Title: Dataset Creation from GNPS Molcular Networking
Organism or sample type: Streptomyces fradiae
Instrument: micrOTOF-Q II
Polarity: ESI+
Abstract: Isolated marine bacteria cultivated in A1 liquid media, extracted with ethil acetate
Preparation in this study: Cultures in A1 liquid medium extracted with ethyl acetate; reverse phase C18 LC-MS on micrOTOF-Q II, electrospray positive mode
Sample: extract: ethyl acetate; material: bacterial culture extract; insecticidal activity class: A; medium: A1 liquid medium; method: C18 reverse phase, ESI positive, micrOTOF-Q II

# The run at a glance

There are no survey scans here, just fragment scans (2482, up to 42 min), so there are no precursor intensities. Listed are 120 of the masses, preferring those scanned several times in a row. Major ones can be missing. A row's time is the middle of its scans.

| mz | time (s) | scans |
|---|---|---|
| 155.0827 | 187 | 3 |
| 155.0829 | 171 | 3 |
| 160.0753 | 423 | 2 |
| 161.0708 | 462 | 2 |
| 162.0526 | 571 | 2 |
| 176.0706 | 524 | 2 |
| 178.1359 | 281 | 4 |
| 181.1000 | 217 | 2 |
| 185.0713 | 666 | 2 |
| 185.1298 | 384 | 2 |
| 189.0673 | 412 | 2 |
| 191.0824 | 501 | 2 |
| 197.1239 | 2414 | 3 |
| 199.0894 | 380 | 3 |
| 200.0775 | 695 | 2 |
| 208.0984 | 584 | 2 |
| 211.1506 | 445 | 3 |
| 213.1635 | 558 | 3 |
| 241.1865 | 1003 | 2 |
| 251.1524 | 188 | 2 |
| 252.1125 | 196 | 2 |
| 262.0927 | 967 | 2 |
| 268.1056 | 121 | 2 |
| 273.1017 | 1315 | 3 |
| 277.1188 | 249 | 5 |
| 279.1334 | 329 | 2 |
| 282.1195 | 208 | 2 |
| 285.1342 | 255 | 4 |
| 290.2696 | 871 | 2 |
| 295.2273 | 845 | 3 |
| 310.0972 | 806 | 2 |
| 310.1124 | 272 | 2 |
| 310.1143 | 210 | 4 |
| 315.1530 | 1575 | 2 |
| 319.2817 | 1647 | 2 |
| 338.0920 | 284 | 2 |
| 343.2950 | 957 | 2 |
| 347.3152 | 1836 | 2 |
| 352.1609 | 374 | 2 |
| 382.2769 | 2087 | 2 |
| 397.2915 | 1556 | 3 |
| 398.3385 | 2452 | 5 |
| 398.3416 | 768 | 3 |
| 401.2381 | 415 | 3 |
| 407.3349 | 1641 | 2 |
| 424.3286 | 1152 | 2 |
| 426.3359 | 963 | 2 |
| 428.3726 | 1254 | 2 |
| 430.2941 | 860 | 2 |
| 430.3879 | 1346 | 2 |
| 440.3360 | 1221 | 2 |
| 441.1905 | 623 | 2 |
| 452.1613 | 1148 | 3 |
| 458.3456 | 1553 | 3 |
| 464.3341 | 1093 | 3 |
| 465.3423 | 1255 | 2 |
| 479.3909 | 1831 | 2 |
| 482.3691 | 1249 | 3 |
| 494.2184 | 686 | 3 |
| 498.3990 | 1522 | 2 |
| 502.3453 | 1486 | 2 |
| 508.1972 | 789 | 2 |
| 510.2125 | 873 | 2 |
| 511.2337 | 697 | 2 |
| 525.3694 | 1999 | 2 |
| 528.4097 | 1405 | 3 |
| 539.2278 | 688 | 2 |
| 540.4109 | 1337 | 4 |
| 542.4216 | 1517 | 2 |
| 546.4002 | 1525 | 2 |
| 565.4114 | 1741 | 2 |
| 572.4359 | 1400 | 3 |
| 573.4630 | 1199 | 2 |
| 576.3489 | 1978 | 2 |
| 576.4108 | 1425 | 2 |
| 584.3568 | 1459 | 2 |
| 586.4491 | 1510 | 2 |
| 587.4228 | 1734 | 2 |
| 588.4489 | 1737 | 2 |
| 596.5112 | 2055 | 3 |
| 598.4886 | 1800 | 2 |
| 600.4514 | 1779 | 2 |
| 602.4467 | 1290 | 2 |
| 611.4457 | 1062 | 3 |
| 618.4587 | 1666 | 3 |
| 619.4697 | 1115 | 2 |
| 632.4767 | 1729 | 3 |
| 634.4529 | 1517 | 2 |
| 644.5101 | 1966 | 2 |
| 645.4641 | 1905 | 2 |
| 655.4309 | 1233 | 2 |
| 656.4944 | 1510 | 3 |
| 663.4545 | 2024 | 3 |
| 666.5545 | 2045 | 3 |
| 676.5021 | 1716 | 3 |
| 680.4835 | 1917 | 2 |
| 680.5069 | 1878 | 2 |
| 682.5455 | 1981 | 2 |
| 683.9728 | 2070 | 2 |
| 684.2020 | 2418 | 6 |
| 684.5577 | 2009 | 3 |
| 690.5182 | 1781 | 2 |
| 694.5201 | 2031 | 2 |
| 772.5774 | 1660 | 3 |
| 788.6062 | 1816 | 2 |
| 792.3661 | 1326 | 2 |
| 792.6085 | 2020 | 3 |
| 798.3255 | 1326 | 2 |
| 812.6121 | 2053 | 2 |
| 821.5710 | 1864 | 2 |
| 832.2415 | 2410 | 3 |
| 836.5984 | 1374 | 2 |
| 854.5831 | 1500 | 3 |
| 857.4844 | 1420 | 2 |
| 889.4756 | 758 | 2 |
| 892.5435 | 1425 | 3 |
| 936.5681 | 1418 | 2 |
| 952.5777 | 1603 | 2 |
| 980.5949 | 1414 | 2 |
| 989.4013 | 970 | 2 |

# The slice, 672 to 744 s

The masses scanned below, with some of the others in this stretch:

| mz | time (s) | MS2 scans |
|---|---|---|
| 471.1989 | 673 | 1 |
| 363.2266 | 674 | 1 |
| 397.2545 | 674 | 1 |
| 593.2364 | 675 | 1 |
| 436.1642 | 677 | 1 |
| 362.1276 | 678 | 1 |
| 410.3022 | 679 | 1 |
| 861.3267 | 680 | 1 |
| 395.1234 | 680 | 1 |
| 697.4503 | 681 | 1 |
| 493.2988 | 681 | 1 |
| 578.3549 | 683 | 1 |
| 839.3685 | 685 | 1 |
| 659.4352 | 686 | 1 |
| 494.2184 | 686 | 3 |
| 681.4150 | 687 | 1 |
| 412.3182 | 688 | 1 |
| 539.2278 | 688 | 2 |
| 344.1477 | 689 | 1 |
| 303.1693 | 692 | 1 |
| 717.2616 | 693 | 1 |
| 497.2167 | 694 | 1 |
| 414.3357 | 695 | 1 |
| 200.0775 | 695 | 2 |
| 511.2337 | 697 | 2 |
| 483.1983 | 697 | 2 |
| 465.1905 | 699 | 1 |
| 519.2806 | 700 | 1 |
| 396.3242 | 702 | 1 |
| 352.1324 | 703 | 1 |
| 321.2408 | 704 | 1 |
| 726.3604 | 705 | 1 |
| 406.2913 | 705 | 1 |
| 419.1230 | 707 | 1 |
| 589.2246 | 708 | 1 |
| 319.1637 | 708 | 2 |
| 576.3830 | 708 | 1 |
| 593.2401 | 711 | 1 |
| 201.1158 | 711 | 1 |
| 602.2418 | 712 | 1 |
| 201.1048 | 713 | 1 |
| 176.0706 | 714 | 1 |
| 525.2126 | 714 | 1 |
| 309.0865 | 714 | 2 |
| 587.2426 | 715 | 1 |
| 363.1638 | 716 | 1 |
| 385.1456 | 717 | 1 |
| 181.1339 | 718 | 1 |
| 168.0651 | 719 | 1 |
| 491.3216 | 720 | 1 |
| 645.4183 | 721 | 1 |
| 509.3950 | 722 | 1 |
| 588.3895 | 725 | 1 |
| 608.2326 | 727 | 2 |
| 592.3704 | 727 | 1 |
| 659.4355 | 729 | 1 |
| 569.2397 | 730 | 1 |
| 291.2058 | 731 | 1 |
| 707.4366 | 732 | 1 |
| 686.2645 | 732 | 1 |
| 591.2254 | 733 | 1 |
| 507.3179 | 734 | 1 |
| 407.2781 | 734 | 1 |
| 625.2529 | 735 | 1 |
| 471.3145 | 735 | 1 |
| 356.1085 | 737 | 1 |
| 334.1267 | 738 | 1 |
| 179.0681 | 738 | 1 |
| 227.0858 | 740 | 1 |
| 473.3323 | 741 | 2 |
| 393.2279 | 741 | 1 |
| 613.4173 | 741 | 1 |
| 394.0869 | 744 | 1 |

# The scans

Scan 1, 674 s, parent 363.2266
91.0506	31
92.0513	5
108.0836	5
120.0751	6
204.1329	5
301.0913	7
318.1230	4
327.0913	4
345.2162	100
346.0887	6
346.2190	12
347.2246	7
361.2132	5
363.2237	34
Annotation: Precursor loses H2O to 345.2162. Tentative formulas, best first: C20H31N2O4+, score 0.65. If right, neutral C20H30N2O4, [M+H]+. Under C20H31N2O4+: peaks explained: 345.2162 C20H29N2O3+, 91.0506 C2H7N2O2+.

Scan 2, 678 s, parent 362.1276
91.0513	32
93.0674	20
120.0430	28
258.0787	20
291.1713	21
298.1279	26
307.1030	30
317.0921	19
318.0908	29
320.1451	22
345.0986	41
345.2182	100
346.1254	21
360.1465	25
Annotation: Precursor loses NH3 to 345.0986.

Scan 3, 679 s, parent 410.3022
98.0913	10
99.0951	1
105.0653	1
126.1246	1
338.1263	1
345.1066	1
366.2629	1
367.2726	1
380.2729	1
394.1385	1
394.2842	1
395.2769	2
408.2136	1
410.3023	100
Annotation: C27H40NO2+; most likely C27H39NO2 as [M+H]+. No structure assigned.

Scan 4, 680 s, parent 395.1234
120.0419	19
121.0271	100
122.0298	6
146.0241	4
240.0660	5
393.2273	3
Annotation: Tentative formulas, best first: C21H19N2O6+, score 0.27.

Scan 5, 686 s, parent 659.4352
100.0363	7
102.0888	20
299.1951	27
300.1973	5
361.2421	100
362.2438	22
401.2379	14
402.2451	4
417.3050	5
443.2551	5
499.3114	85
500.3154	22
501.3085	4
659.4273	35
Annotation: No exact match. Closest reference: a known compound, CC(=O)NCCCCCN(O)C(=O)CCC(=O)NCCCCCN(O)C(=O)CCC(=O)NCCCCCN(O)C(C)=O ([M+H]+ 603.3712), shifted by +56.0626 (+C4H8). So [M+H]+ of C31H58N6O9. Treat the relationship as a lead only.
Peak formulas, by exact mass: 361.2421 C16H33N4O5+; 659.4273 C31H59N6O9+ precursor

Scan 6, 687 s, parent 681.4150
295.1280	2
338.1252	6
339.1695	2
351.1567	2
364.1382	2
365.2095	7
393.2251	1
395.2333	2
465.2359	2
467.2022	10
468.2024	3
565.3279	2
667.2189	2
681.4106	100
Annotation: Elutes with scan 5, and the two masses fit one molecule, C31H58N6O9, as [M+H]+ there and [M+Na]+ here. So this ion is probably C31H58N6NaO9+.
Peak formulas, by exact mass: 465.2359 C19H34N6NaO6+; 467.2022 C20H32N2NaO9+; 468.2024 C18H31N5NaO8+; 681.4106 C31H58N6NaO9+ precursor

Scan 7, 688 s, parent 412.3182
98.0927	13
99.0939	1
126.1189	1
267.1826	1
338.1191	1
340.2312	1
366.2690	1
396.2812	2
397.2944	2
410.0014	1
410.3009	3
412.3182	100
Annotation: Composition C27H42NO2+; not identified further. This scan alone may not settle the call.

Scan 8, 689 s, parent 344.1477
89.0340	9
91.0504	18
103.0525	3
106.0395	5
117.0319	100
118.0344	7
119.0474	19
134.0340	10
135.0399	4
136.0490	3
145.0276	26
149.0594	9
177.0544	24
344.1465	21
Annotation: Composition C19H22NO5+; not identified further. Estimated probability 1.00. Class: Cinnamic acids and derivatives.
Peak formulas, by exact mass: 117.0319 C8H5O+; 119.0474 C8H7O+; 145.0276 C9H5O2+ (C10H17NO3 lost); 149.0594 C9H9O2+ (C10H13NO3 lost); 177.0544 C10H9O3+ (C9H13NO2 lost)

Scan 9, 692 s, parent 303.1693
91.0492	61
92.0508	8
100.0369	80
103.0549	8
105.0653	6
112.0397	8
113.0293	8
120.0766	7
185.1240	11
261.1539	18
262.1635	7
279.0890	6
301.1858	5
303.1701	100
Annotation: Tentative formulas, best first: C17H23N2O3+, score 0.62. If right, neutral C17H22N2O3, [M+H]+. Under C17H23N2O3+: fragments: 112.0397 C5H6NO2+, 105.0653 C3H9N2O2+, 103.0549 C8H7+, 100.0369 C4H6NO2+, 91.0492 C2H7N2O2+.

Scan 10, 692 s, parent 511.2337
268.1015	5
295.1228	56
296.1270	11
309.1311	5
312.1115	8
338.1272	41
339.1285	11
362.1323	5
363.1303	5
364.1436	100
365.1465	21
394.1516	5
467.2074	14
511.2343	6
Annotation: C30H31N4O4+; most likely C30H30N4O4 as [M+H]+. No structure assigned. Estimated probability 0.74. Class: Indoles and derivatives.
Peak formulas, by exact mass: 295.1228 C21H15N2+; 309.1311 C17H17N4O2+; 312.1115 C20H14N3O+ (C10H17NO3 lost); 338.1272 C22H16N3O+ (C8H15NO3 lost); 363.1303 C21H19N2O4+ (C9H12N2 lost); 364.1436 C24H18N3O+ (C6H13NO3 lost); 394.1516 C25H20N3O2+ (C5H11NO2 lost); 467.2074 C28H27N4O3+ (C2H4O lost); 511.2343 C30H31N4O4+ precursor

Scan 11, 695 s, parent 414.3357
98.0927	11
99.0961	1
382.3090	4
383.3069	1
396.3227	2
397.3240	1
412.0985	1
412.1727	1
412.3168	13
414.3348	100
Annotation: C27H44NO2+; most likely C27H43NO2 as [M+H]+. No structure assigned.

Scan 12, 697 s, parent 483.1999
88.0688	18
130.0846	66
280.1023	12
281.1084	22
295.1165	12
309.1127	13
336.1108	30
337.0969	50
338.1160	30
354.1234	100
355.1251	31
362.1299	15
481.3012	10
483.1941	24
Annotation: C28H27N4O4+; most likely C28H26N4O4 as [M+H]+. No structure assigned. Estimated probability 0.92. Class: Indoles and derivatives.
Peak formulas, by exact mass: 130.0846 C6H12NO2+; 281.1084 C20H13N2+; 295.1165 C16H15N4O2+ (C12H12O2 lost); 336.1108 C22H14N3O+ (C6H13NO3 lost); 362.1299 C24H16N3O+ (C4H11NO3 lost)
Structure candidates for C28H26N4O4 [M+H]+, most likely first: 7-Hydroxystaurosporine, CNC1CC2OC(C)(C1OC)n1c3ccccc3c3c4c(c5c6ccccc6n2c5c31)C(=O)NC4O (0.18); 5'-Hydroxy-staurosporine, CNC1C(O)C2OC(C)(C1OC)n1c3ccccc3c3c4c(c5c6ccccc6n2c5c31)C(=O)NC4 (0.08); CNC1CC2OC(C)(C1CO)n1c3ccccc3c3c4c(c5c6ccccc6n2c5c31)C(=O)NC4O (0.03); CNC1CC2OC(C)(C1OC)n1c3ccc(O)cc3c3c4c(c5c6ccccc6n2c5c31)C(=O)NC4 (0.03); not listed (0.68)

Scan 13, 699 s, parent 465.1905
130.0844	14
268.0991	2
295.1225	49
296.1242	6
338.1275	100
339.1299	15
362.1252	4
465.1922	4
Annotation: Best ion formula, uncertain: C28H25N4O3+. This ion alone may not settle the call. Estimated probability 0.88.
Peak formulas, by exact mass: 295.1225 C21H15N2+ (C7H10N2O3 lost); 338.1275 C22H16N3O+ (C6H9NO2 lost); 362.1252 C24H16N3O+ (C4H9NO2 lost); 465.1922 C28H25N4O3+ precursor

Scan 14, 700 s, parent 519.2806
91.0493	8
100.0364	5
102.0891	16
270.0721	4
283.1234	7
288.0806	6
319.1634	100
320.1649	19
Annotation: Best ion formula, uncertain: C26H39N4O7+. Estimated probability 0.66.
Peak formulas, by exact mass: 91.0493 C2H7N2O2+; 288.0806 C10H14N3O7+

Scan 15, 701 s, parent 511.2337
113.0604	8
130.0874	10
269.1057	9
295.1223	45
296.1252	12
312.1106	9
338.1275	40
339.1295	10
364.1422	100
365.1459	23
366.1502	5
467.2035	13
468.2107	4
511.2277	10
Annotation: C30H31N4O4+; most likely C30H30N4O4 as [M+H]+. No structure assigned. Estimated probability 0.75. Class: Indoles and derivatives.
Peak formulas, by exact mass: 113.0604 C6H9O2+; 130.0874 C6H12NO2+; 269.1057 C19H13N2+; 295.1223 C21H15N2+; 312.1106 C20H14N3O+ (C10H17NO3 lost); 338.1275 C22H16N3O+ (C8H15NO3 lost); 364.1422 C24H18N3O+ (C6H13NO3 lost); 467.2035 C28H27N4O3+ (C2H4O lost)

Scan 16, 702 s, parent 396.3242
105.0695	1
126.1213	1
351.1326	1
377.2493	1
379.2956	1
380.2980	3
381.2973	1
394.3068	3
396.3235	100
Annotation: Precursor loses NH3 to 379.2956. Tentative formulas, best first: C22H42N3O3+, score 0.65. If right, neutral C22H41N3O3, [M+H]+. Under C22H42N3O3+: fragments: 379.2956 C22H39N2O3+, 105.0695 C8H9+.

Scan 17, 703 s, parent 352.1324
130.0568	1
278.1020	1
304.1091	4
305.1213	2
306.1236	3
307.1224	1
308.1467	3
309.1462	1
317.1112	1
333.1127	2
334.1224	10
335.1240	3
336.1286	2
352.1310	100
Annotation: Precursor loses H2O to 334.1224, CH2O2 to 306.1236.

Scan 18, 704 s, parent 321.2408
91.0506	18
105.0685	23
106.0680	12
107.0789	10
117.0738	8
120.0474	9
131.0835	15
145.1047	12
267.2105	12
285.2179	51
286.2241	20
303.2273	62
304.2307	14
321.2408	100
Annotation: Best ion formula, uncertain: C20H33O3+. Estimated probability 0.88.
Peak formulas, by exact mass: 105.0685 C8H9+; 131.0835 C10H11+ (C10H22O3 lost); 267.2105 C20H27+ (3 H2O lost); 285.2179 C20H29O+ (2 H2O lost); 303.2273 C20H31O2+ (H2O lost); 321.2408 C20H33O3+ precursor

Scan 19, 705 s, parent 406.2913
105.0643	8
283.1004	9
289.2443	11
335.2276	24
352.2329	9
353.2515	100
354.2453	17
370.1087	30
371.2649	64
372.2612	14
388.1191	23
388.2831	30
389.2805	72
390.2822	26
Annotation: Best ion formula, uncertain: C24H40NO4+. This scan alone may not settle the call. Some main peaks are unassigned, so the spectrum may be mixed.

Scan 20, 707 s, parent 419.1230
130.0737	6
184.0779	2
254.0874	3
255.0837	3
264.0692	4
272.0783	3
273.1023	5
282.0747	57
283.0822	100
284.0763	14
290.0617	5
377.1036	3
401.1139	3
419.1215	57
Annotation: Tentative formulas, best first: C23H19N2O6+, score 0.22; C15H23N4O8S+, score 0.17.

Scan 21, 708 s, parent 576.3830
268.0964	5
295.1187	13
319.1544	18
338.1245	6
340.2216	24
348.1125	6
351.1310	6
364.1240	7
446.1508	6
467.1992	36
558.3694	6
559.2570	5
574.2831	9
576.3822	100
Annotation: Precursor loses H2O to 558.3694.

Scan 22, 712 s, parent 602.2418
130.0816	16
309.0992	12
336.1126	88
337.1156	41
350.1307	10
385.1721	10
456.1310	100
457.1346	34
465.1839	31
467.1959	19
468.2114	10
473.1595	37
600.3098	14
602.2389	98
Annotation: Tentative formulas, best first: C31H40NO9S+, score 0.14.

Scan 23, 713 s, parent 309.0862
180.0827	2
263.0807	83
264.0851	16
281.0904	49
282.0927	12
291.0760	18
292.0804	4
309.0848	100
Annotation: Likely Flazin, O=C(O)c1cc2c([nH]c3ccccc32)c(-c2ccc(CO)o2)n1 (C17H12N2O4, [M+H]+). Estimated probability 0.74.
Peak formulas, by exact mass: 263.0807 C16H11N2O2+ (CH2O2 lost); 281.0904 C16H13N2O3+ (CO lost); 291.0760 C17H11N2O3+ (H2O lost); 309.0848 C17H13N2O4+ precursor
Structure candidates for C17H12N2O4 [M+H]+, most likely first: Flazin, O=C(O)c1cc2c([nH]c3ccccc32)c(-c2ccc(CO)o2)n1 (0.74); not listed (0.26)

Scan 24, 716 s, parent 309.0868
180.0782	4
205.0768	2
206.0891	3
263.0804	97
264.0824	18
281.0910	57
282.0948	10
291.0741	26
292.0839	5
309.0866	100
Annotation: Likely Flazin, O=C(O)c1cc2c([nH]c3ccccc32)c(-c2ccc(CO)o2)n1 (C17H12N2O4, [M+H]+). Estimated probability 0.74.
Peak formulas, by exact mass: 263.0804 C16H11N2O2+ (CH2O2 lost); 281.0910 C16H13N2O3+ (CO lost); 291.0741 C17H11N2O3+ (H2O lost); 309.0866 C17H13N2O4+ precursor
Structure candidates for C17H12N2O4 [M+H]+, most likely first: Flazin, O=C(O)c1cc2c([nH]c3ccccc32)c(-c2ccc(CO)o2)n1 (0.74); not listed (0.26)

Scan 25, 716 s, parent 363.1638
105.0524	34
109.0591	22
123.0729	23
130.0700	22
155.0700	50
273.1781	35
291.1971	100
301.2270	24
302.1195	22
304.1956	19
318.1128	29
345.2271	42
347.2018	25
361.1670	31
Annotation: Small ions: 105.0524 C4H9O3+.

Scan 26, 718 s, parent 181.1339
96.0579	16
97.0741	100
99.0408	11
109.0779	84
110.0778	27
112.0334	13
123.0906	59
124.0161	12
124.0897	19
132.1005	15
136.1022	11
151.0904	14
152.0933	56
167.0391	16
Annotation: C10H17N2O+; most likely C10H16N2O as [M+H]+. No structure assigned. Estimated probability 0.79.
Peak formulas, by exact mass: 97.0741 C5H9N2+ (C5H8O lost); 123.0906 C7H11N2+ (C3H6O lost)
Structure candidates for C10H16N2O [M+H]+, most likely first: 5-sec-Butyl-3-methoxy-2-methylpyrazine, CCC(C)c1cnc(C)c(OC)n1 (0.11); not listed (0.89)

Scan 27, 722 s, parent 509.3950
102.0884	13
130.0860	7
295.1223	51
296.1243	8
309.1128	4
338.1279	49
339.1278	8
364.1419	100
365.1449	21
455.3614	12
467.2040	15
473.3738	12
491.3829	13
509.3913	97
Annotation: Precursor loses H2O to 491.3829, 2 H2O to 473.3738, 3 H2O to 455.3614.

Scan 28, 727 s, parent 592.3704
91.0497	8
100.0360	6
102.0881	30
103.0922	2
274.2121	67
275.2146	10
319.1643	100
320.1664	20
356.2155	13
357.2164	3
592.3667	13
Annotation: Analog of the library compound (CC(=O)NCCCCCN(O)C(=O)CCC(=O)NCCCCCN(O)C(=O)CCC(=O)NCCCCCN(O)C(=O)Cc1ccccc1); mass difference -87.0320, -C3H5NO2. Formula C30H49N5O7, [M+H]+. Treat the relationship as a lead only.

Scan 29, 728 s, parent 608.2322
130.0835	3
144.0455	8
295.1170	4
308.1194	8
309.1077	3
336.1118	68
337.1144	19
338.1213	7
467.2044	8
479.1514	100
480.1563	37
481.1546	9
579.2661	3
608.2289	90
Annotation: Tentative formulas, best first: C29H38NO13+, score 0.14.

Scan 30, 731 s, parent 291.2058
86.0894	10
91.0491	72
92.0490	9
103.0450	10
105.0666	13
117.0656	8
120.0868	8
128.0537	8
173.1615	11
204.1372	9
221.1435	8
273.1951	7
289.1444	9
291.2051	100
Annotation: Tentative formulas, best first: C17H27N2O2+, score 0.68. If right, neutral C17H26N2O2, [M+H]+. Under C17H27N2O2+: assigned product ions: 273.1951 C17H25N2O+, 204.1372 C13H18NO+, 117.0656 C4H9N2O2+, 105.0666 C3H9N2O2+, 92.0490 C6H6N+, 91.0491 C2H7N2O2+.

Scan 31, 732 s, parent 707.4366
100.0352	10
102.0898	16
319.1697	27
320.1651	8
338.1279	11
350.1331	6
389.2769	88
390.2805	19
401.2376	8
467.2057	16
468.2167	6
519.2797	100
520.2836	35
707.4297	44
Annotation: Best ion formula, uncertain: C35H59N6O9+. Estimated probability 0.57.
Peak formulas, by exact mass: 102.0898 C5H12NO+; 467.2057 C22H31N2O9+; 468.2167 C23H34NO9+; 707.4297 C35H59N6O9+ precursor

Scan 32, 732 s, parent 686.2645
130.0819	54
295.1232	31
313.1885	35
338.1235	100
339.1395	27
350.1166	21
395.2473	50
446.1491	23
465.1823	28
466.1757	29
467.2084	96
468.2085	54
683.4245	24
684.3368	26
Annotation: Tentative formulas, best first: C31H44NO16+, score 0.35.

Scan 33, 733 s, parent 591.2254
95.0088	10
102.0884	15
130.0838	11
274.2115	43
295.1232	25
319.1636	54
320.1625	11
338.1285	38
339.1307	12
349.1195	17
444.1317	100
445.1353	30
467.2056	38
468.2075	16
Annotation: Tentative formulas, best first: C34H31N4O6+, score 0.14.

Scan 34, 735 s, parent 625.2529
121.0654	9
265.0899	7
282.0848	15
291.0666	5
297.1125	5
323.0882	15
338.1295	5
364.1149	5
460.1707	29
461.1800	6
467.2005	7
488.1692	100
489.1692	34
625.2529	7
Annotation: C36H37N2O8+; most likely C36H36N2O8 as [M+H]+. No structure assigned. Estimated probability 0.97.
Peak formulas, by exact mass: 121.0654 C8H9O+; 265.0899 C10H17O8+; 297.1125 C18H17O4+; 364.1149 C21H18NO5+; 461.1800 C30H25N2O3+ (C6H12O5 lost); 488.1692 C28H26NO7+ (C8H11NO lost); 489.1692 C32H25O5+ (C4H12N2O3 lost); 625.2529 C36H37N2O8+ precursor
Structure candidates for C36H36N2O8 [M+H]+, most likely first: Cannabisin D, COc1cc(C2c3cc(O)c(OC)cc3C=C(C(=O)NCCc3ccc(O)cc3)C2C(=O)NCCc2ccc(O)cc2)ccc1O (0.11); COc1cc(C2c3cc(O)c(OC)cc3C(=CC(=O)NCCc3ccc(O)cc3)C2C(=O)NCCc2ccc(O)cc2)ccc1O (0.05); Grossamide or its isomer, COc1cc(C2Oc3c(OC)cc(C=CC(=O)NCCc4ccc(O)cc4)cc3C2C(=O)NCCc2ccc(O)cc2)ccc1O (0.03); COc1cc(C=C(C(=O)NCCc2ccc(O)cc2)C(=Cc2ccc(O)c(OC)c2)C(=O)NCCc2ccc(O)cc2)ccc1O (0.03); not listed (0.78)

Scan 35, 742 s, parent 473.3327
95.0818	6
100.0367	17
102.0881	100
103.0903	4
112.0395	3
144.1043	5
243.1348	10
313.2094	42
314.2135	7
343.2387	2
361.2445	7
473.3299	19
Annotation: Tentative formulas, best first: C23H45N4O6+, score 0.13.

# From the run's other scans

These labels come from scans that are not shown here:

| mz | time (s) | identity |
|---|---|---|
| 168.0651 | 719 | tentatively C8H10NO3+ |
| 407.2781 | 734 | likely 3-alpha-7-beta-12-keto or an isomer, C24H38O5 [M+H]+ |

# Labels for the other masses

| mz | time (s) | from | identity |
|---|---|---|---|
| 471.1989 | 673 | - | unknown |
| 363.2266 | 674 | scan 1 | unknown |
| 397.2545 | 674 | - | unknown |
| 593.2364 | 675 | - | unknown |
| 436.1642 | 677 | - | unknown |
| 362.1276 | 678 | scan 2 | unknown |
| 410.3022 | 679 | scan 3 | probably C27H39NO2 [M+H]+ |
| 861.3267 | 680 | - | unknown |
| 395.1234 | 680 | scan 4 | unknown |
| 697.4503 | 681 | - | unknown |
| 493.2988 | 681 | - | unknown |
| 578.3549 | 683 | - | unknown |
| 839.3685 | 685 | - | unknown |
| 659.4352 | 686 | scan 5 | probably C31H58N6O9 [M+H]+ |
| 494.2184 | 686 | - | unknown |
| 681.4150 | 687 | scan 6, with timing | probably [M+Na]+ of the molecule that gives 659.4352 (C31H58N6O9) |
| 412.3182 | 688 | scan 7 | probably C27H42NO2+ |
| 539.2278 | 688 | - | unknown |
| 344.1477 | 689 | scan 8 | C19H22NO5+ |
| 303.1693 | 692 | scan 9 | unknown |
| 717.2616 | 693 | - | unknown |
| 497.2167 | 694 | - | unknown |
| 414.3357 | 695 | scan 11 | probably C27H43NO2 [M+H]+ |
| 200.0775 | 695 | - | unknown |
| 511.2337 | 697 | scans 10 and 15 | probably C30H30N4O4 [M+H]+ |
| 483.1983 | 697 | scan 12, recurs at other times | probably C28H26N4O4 [M+H]+ (perhaps background, or a peak's tail) |
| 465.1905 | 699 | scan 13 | tentatively C28H25N4O3+ |
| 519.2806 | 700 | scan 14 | tentatively C26H39N4O7+ |
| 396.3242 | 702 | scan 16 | unknown |
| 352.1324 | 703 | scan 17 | unknown |
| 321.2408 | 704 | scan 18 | tentatively C20H33O3+ |
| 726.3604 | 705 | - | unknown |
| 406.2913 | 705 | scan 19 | tentatively C24H40NO4+ (the spectrum may be mixed) |
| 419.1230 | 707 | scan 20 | unknown |
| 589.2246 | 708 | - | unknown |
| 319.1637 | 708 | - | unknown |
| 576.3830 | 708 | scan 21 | unknown |
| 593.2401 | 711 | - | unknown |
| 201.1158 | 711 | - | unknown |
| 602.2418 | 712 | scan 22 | unknown |
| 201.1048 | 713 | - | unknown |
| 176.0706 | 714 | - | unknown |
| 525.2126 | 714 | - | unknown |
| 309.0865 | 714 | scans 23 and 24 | likely Flazin, C17H12N2O4 [M+H]+ |
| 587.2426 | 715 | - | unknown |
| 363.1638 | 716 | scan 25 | unknown |
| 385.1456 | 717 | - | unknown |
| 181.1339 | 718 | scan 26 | probably C10H16N2O [M+H]+ |
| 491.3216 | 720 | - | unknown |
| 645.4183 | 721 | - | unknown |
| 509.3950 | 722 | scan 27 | unknown |
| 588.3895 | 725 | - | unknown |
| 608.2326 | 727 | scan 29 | unknown |
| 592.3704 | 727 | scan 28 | probably C30H49N5O7 [M+H]+ |
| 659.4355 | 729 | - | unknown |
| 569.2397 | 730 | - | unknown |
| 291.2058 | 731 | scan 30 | unknown |
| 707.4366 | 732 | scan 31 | tentatively C35H59N6O9+ |
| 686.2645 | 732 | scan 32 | unknown |
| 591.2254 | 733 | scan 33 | unknown |
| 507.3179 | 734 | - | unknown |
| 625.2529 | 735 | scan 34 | probably C36H36N2O8 [M+H]+ |
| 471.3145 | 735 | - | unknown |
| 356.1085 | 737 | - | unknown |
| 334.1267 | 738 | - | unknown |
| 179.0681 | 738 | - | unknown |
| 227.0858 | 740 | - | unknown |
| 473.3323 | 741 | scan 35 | unknown |
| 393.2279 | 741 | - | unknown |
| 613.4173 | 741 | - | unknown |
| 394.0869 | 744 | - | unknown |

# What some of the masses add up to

- At 686 s, 2 masses probably come from one molecule, C31H58N6O9: 659.4352 [M+H]+ and 681.4150 [M+Na]+.